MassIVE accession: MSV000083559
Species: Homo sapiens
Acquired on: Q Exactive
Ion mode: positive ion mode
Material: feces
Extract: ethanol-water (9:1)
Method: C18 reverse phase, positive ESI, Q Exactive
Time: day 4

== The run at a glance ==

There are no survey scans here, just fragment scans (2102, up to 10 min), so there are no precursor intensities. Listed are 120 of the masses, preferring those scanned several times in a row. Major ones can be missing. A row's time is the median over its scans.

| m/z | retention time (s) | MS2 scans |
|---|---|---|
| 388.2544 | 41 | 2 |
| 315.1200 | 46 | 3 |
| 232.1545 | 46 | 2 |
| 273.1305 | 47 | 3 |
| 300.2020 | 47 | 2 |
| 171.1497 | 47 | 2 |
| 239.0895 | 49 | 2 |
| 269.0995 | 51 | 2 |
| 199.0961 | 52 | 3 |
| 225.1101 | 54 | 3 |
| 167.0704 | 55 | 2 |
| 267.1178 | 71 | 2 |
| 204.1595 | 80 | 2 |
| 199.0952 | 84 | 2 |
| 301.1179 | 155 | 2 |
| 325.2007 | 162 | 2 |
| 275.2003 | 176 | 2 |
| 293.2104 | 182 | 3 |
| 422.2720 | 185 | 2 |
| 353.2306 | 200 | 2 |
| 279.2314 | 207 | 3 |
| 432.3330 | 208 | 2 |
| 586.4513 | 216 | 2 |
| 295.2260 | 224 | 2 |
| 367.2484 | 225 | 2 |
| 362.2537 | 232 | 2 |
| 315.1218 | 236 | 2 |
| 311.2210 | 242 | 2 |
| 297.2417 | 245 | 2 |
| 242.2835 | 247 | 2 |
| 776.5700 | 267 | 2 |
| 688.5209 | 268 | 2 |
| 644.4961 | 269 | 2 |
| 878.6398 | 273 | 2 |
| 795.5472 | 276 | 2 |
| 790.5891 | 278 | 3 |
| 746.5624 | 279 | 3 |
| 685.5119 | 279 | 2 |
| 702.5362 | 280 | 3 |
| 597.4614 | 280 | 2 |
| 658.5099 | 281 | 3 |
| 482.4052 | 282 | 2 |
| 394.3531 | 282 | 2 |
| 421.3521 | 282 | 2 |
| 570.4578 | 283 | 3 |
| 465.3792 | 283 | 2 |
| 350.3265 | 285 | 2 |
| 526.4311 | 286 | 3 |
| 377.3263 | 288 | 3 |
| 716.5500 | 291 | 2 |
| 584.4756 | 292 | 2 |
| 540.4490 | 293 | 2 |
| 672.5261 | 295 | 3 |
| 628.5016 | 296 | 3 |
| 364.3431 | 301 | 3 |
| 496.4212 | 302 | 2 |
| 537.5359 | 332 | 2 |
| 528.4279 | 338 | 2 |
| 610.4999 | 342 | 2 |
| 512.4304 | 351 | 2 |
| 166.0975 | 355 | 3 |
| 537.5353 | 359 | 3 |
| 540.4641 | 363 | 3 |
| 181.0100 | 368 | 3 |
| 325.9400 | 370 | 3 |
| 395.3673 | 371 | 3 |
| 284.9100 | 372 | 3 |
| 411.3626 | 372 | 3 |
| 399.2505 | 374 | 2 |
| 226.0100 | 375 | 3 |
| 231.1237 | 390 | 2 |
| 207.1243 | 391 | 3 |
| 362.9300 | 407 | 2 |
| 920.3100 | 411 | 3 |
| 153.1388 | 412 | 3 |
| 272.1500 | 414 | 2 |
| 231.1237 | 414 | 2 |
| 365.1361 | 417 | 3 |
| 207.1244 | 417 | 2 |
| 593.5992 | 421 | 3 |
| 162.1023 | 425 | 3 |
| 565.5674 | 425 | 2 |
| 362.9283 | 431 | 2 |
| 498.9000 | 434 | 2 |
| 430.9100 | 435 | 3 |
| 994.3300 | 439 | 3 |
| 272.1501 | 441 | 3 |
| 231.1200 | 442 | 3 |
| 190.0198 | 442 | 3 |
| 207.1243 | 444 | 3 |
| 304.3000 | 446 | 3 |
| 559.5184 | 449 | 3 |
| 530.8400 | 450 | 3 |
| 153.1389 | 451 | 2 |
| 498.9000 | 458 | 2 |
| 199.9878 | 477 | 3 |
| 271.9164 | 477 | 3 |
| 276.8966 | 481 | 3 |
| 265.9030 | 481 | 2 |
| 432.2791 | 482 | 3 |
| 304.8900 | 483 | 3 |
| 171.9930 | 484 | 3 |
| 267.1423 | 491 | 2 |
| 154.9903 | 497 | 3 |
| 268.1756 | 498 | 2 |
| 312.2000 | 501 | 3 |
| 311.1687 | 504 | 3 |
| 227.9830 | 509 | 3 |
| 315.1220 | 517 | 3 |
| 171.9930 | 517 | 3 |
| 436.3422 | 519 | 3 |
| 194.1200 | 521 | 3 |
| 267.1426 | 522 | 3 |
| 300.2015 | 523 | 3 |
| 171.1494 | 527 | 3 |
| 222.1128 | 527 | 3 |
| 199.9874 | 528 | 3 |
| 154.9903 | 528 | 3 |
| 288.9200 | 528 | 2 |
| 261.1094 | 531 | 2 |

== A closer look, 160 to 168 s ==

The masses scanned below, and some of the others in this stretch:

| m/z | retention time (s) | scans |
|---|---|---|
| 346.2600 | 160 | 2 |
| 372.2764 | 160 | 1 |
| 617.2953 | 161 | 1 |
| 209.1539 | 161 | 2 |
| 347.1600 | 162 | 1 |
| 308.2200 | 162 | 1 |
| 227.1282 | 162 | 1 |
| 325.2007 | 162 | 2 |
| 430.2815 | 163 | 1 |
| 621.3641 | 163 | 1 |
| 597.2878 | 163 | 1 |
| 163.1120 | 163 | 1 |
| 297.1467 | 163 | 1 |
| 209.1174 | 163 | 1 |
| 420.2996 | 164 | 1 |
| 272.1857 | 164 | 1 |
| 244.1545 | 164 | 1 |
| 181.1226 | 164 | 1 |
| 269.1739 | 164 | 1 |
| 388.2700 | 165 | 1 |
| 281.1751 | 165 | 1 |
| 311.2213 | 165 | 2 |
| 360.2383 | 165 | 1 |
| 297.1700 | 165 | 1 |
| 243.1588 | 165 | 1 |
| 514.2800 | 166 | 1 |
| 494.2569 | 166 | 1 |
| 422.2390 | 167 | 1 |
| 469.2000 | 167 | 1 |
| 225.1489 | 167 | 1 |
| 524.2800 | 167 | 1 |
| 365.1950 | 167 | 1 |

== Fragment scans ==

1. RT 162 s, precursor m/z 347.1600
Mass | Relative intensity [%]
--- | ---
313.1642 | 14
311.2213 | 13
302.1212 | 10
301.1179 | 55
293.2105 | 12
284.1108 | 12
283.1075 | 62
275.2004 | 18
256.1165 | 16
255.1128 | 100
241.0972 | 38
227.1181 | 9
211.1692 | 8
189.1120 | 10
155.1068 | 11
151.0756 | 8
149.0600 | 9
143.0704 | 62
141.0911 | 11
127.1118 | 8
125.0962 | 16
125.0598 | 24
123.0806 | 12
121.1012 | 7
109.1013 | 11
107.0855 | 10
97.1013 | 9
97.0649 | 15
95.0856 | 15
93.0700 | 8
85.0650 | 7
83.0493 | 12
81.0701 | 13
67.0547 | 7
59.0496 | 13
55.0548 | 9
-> Mass differences fit C2H6O to 301.1179. Ion formula probably C18H23N2O5+. This scan alone may not settle the call. Estimated probability 0.80.

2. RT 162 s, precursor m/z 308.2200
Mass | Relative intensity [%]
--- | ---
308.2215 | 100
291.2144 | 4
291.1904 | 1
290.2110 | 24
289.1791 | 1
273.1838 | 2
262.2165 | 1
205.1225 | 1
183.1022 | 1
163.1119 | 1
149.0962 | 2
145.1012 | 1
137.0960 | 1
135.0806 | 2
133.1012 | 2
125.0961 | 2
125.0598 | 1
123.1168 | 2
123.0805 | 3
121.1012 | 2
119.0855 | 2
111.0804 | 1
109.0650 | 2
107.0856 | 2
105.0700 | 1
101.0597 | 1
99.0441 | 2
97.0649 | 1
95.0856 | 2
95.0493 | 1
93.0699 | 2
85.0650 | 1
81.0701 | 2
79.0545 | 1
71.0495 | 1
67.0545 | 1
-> Ion formula C18H30NO3+; adduct and structure open. Estimated probability 1.00.

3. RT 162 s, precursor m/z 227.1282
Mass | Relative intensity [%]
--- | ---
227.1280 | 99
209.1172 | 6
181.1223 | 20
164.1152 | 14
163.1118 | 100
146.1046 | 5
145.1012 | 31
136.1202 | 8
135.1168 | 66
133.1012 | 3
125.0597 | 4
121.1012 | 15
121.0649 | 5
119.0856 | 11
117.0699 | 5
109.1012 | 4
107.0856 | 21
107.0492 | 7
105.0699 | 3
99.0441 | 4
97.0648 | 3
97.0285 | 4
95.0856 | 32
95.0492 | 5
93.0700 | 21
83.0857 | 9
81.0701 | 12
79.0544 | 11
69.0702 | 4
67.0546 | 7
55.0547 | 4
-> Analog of Dodecanedioic acid (O=C(O)CCCCCCCCCCC(=O)O); mass difference -4.0313, -H4. Likely C12H18O4, observed as [M+H]+. The scaffold is a hypothesis.

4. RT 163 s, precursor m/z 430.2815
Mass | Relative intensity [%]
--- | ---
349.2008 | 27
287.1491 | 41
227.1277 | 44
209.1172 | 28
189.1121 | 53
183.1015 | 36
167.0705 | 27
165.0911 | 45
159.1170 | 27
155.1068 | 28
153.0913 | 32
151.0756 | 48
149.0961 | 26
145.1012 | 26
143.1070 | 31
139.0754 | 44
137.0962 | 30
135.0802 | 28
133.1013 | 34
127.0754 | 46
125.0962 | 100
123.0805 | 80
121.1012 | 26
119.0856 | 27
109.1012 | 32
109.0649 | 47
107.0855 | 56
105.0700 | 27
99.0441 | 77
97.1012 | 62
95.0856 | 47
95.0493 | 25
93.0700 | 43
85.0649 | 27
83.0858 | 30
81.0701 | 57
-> Likely formula C22H36O7 ([M+NH4]+, ion C22H40NO7+). Estimated probability 0.89.

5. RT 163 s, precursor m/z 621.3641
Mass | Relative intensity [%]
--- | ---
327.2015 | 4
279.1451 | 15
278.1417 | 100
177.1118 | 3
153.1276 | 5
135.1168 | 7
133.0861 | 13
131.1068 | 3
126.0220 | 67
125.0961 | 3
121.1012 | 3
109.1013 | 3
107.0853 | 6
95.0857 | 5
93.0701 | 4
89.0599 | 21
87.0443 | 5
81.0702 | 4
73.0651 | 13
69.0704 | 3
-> Small ions: 135.1168 C10H15+, 107.0853 C8H11+, 89.0599 C4H9O2+. Commonly read as 89.0599 (polyethylene glycol unit), though other structures fit.

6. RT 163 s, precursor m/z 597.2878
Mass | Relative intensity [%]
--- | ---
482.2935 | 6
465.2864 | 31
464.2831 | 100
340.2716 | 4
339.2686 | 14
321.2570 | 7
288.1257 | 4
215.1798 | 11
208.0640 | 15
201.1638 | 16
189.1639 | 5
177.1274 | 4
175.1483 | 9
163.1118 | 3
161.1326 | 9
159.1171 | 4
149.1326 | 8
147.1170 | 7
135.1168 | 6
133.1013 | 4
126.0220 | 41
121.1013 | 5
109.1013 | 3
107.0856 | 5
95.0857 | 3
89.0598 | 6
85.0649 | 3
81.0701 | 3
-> [M+NH4]+ of C26H45NO9S2: Taurochenodeoxycholic acid 3-sulfate, CC(CCC(=O)NCCS(=O)(=O)O)C1CCC2C3C(O)CC4CC(OS(=O)(=O)O)CCC4(C)C3CCC12C, or an isomer much like it. Estimated probability 0.91. Class: Steroids and steroid derivatives.
Ranked candidates for C26H45NO9S2 [M+NH4]+: Taurochenodeoxycholic acid 3-sulfate, CC(CCC(=O)NCCS(=O)(=O)O)C1CCC2C3C(O)CC4CC(OS(=O)(=O)O)CCC4(C)C3CCC12C: 38% | Taurochenodeoxycholic acid 7-sulfate, CC(CCC(=O)NCCS(=O)(=O)O)C1CCC2C3C(OS(=O)(=O)O)CC4CC(O)CCC4(C)C3CCC12C: 12% | taurodeoxycholic acid 3-sulfate, CC(CCC(=O)NCCS(=O)(=O)O)C1CCC2C3CCC4CC(OS(=O)(=O)O)CCC4(C)C3CC(O)C12C: 9% | something else: 41%

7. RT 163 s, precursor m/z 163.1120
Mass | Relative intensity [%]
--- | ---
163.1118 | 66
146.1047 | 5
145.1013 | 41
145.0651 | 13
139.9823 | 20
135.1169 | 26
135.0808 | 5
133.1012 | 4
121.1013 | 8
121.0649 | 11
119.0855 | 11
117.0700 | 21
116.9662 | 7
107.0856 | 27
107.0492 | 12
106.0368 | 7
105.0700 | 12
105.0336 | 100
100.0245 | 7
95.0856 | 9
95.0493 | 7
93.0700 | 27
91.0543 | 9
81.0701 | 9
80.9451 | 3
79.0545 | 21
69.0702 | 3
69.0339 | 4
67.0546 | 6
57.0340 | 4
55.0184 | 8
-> Ion formula C11H15O+; adduct and structure open. Estimated probability 1.00.

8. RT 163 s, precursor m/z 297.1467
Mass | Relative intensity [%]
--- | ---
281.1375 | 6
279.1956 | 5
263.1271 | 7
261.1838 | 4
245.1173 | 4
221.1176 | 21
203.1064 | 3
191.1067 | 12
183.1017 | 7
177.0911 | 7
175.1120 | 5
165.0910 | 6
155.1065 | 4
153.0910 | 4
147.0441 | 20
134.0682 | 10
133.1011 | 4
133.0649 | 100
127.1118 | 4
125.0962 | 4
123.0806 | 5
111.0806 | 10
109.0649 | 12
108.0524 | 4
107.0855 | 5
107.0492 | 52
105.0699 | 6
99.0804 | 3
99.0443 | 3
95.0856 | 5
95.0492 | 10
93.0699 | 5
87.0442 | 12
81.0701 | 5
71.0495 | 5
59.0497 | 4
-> Ion formula C19H21O3+; adduct and structure open. Estimated probability 1.00. Class: Diarylheptanoids.

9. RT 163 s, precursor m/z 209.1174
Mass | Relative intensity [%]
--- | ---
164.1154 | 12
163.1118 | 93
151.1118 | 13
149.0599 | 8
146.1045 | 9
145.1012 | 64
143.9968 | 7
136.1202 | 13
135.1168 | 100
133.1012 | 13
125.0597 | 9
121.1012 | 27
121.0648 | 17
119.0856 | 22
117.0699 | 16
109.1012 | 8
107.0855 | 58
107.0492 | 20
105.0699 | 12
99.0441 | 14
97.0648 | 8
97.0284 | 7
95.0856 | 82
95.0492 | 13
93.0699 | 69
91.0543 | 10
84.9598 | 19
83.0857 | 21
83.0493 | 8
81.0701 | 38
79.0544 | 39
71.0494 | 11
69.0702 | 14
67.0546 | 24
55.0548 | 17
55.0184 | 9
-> Elutes with scan 3, and together they fit one molecule, C12H18O4, as [M+H]+ there and [M+H-H2O]+ here. That would make the ion C12H17O3+.

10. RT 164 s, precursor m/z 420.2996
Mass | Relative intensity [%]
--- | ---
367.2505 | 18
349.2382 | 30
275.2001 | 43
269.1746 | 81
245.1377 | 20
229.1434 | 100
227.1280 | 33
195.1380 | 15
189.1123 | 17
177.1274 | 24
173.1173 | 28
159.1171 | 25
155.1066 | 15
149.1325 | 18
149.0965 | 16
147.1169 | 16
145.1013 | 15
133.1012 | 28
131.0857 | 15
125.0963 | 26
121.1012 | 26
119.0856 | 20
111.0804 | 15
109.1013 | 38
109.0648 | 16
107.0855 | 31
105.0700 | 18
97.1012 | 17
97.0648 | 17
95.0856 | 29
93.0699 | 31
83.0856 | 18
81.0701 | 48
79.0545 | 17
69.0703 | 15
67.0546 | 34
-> Small ions: 109.1013 C8H13+, 107.0855 C8H11+, 93.0699 C7H9+, 81.0701 C6H9+, 67.0546 C5H7+.

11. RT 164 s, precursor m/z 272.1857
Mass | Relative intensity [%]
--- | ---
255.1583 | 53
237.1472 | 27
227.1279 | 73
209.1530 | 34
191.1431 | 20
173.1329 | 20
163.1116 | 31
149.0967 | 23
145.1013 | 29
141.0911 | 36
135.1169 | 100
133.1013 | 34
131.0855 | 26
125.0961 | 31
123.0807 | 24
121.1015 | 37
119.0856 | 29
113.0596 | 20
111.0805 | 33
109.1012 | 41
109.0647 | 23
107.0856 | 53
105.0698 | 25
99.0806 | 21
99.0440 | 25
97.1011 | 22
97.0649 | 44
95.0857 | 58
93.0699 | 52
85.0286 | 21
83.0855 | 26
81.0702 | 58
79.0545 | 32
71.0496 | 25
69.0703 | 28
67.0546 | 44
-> Ion formula C14H26NO4+; adduct and structure open. Estimated probability 0.99.

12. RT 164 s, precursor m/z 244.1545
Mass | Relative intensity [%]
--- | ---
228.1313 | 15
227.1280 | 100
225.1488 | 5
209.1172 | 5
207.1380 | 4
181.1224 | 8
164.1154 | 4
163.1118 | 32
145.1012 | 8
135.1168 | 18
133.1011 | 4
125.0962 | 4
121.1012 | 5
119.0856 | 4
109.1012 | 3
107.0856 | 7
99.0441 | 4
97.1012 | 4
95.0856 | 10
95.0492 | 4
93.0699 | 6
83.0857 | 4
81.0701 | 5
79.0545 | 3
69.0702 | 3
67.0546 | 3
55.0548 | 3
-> Elutes with scan 3, and the two masses fit one molecule, C12H18O4, as [M+H]+ there and [M+NH4]+ here. So this ion is probably C12H22NO4+.

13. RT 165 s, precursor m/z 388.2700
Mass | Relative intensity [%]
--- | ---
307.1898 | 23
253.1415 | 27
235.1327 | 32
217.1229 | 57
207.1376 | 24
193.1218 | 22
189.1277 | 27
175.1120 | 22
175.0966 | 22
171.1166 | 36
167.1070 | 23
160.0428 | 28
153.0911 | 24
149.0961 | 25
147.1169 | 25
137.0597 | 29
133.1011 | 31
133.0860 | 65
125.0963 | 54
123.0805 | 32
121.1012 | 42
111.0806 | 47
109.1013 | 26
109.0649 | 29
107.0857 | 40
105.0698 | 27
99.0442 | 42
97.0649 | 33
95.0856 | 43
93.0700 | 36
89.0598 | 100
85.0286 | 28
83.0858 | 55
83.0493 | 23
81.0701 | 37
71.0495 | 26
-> Ion formula probably C20H38NO6+. Another ion of the same compound would help confirm this. Estimated probability 0.70.

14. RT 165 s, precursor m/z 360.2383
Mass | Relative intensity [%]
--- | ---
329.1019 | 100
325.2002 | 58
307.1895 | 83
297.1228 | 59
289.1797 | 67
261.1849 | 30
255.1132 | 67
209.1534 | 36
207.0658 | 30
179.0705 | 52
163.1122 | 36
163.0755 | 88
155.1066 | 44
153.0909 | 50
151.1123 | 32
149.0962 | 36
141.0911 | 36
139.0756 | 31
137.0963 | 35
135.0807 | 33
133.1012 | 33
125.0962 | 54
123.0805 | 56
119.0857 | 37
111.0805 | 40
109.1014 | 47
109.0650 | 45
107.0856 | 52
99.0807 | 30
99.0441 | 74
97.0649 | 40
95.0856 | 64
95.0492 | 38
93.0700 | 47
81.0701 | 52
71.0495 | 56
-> Mass differences fit H2O + NH3 to 325.2002. Likely formula C18H30O6 ([M+NH4]+, ion C18H34NO6+). Estimated probability 0.92.

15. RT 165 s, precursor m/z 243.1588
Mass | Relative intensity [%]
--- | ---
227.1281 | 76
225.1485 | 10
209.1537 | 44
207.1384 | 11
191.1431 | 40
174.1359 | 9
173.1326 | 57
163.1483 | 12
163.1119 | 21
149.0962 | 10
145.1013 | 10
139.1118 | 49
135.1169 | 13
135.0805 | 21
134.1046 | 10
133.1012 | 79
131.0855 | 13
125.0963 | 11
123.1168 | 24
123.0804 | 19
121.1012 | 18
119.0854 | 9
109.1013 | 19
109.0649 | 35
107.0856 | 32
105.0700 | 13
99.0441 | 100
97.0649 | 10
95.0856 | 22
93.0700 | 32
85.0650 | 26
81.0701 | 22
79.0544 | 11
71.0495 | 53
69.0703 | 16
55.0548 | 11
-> Mass differences fit 2 H2O to 207.1384. Likely formula C13H22O4 ([M+H]+, ion C13H23O4+). Estimated probability 0.89.

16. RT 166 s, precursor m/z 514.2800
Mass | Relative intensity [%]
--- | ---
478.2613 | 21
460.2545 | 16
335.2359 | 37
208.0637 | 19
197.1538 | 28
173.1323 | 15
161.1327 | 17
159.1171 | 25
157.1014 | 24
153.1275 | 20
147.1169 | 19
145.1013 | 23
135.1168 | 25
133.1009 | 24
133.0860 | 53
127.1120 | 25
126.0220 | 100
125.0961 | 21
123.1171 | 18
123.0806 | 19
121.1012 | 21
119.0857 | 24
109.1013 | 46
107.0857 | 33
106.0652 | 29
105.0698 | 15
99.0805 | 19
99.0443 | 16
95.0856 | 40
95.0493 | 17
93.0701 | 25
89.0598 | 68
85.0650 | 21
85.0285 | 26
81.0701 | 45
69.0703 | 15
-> Mass differences fit 2 H2O to 478.2613. Ion formula probably C26H44NO7S+. This scan alone may not settle the call. Estimated probability 0.82.

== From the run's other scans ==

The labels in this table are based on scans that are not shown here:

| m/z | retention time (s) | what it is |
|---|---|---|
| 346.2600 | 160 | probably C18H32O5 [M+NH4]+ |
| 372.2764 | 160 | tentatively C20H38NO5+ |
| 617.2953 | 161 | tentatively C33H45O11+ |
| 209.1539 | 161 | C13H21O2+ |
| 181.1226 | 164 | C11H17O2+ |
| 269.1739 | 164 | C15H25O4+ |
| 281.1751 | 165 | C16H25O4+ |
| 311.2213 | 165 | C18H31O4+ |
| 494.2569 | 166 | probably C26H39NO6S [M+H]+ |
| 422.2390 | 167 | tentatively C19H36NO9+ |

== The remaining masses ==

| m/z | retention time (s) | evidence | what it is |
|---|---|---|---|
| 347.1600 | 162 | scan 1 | tentatively C18H23N2O5+ |
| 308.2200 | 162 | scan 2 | C18H30NO3+ |
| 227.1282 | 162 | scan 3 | probably C12H18O4 [M+H]+ |
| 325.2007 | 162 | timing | probably [M+H-H2O]+ of the molecule that gives 360.2383 (C18H30O6) |
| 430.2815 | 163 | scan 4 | probably C22H36O7 [M+NH4]+ |
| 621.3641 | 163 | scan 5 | unknown |
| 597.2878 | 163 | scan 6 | Taurochenodeoxycholic acid 3-sulfate or an isomer, C26H45NO9S2 [M+NH4]+ |
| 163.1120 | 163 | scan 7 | C11H15O+ |
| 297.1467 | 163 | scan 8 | C19H21O3+ |
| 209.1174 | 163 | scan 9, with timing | probably [M+H-H2O]+ of the molecule that gives 227.1282 (C12H18O4) |
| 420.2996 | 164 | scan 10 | unknown |
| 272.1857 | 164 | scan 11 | C14H26NO4+ |
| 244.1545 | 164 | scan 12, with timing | probably [M+NH4]+ of the molecule that gives 227.1282 (C12H18O4) |
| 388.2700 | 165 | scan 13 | tentatively C20H38NO6+ |
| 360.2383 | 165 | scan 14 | probably C18H30O6 [M+NH4]+ |
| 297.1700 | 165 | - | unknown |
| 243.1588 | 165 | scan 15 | probably C13H22O4 [M+H]+ |
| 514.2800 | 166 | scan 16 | tentatively C26H44NO7S+ |
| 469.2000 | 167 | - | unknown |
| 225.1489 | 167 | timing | probably [M+H-H2O]+ of the molecule that gives 243.1588 (C13H22O4) |
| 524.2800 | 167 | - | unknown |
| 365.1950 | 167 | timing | probably [M+Na]+ of the molecule that gives 360.2383 (C18H30O6) |

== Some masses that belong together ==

- At 162 s, 3 masses probably come from one molecule, C12H18O4: 227.1282 [M+H]+, 244.1545 [M+NH4]+ and 209.1174 [M+H-H2O]+.
- At 165 s, 3 masses probably come from one molecule, C18H30O6: 360.2383 [M+NH4]+, 365.1950 [M+Na]+ and 325.2007 [M+H-H2O]+.
- At 165 s, 2 masses probably come from one molecule, C13H22O4: 243.1588 [M+H]+ and 225.1489 [M+H-H2O]+.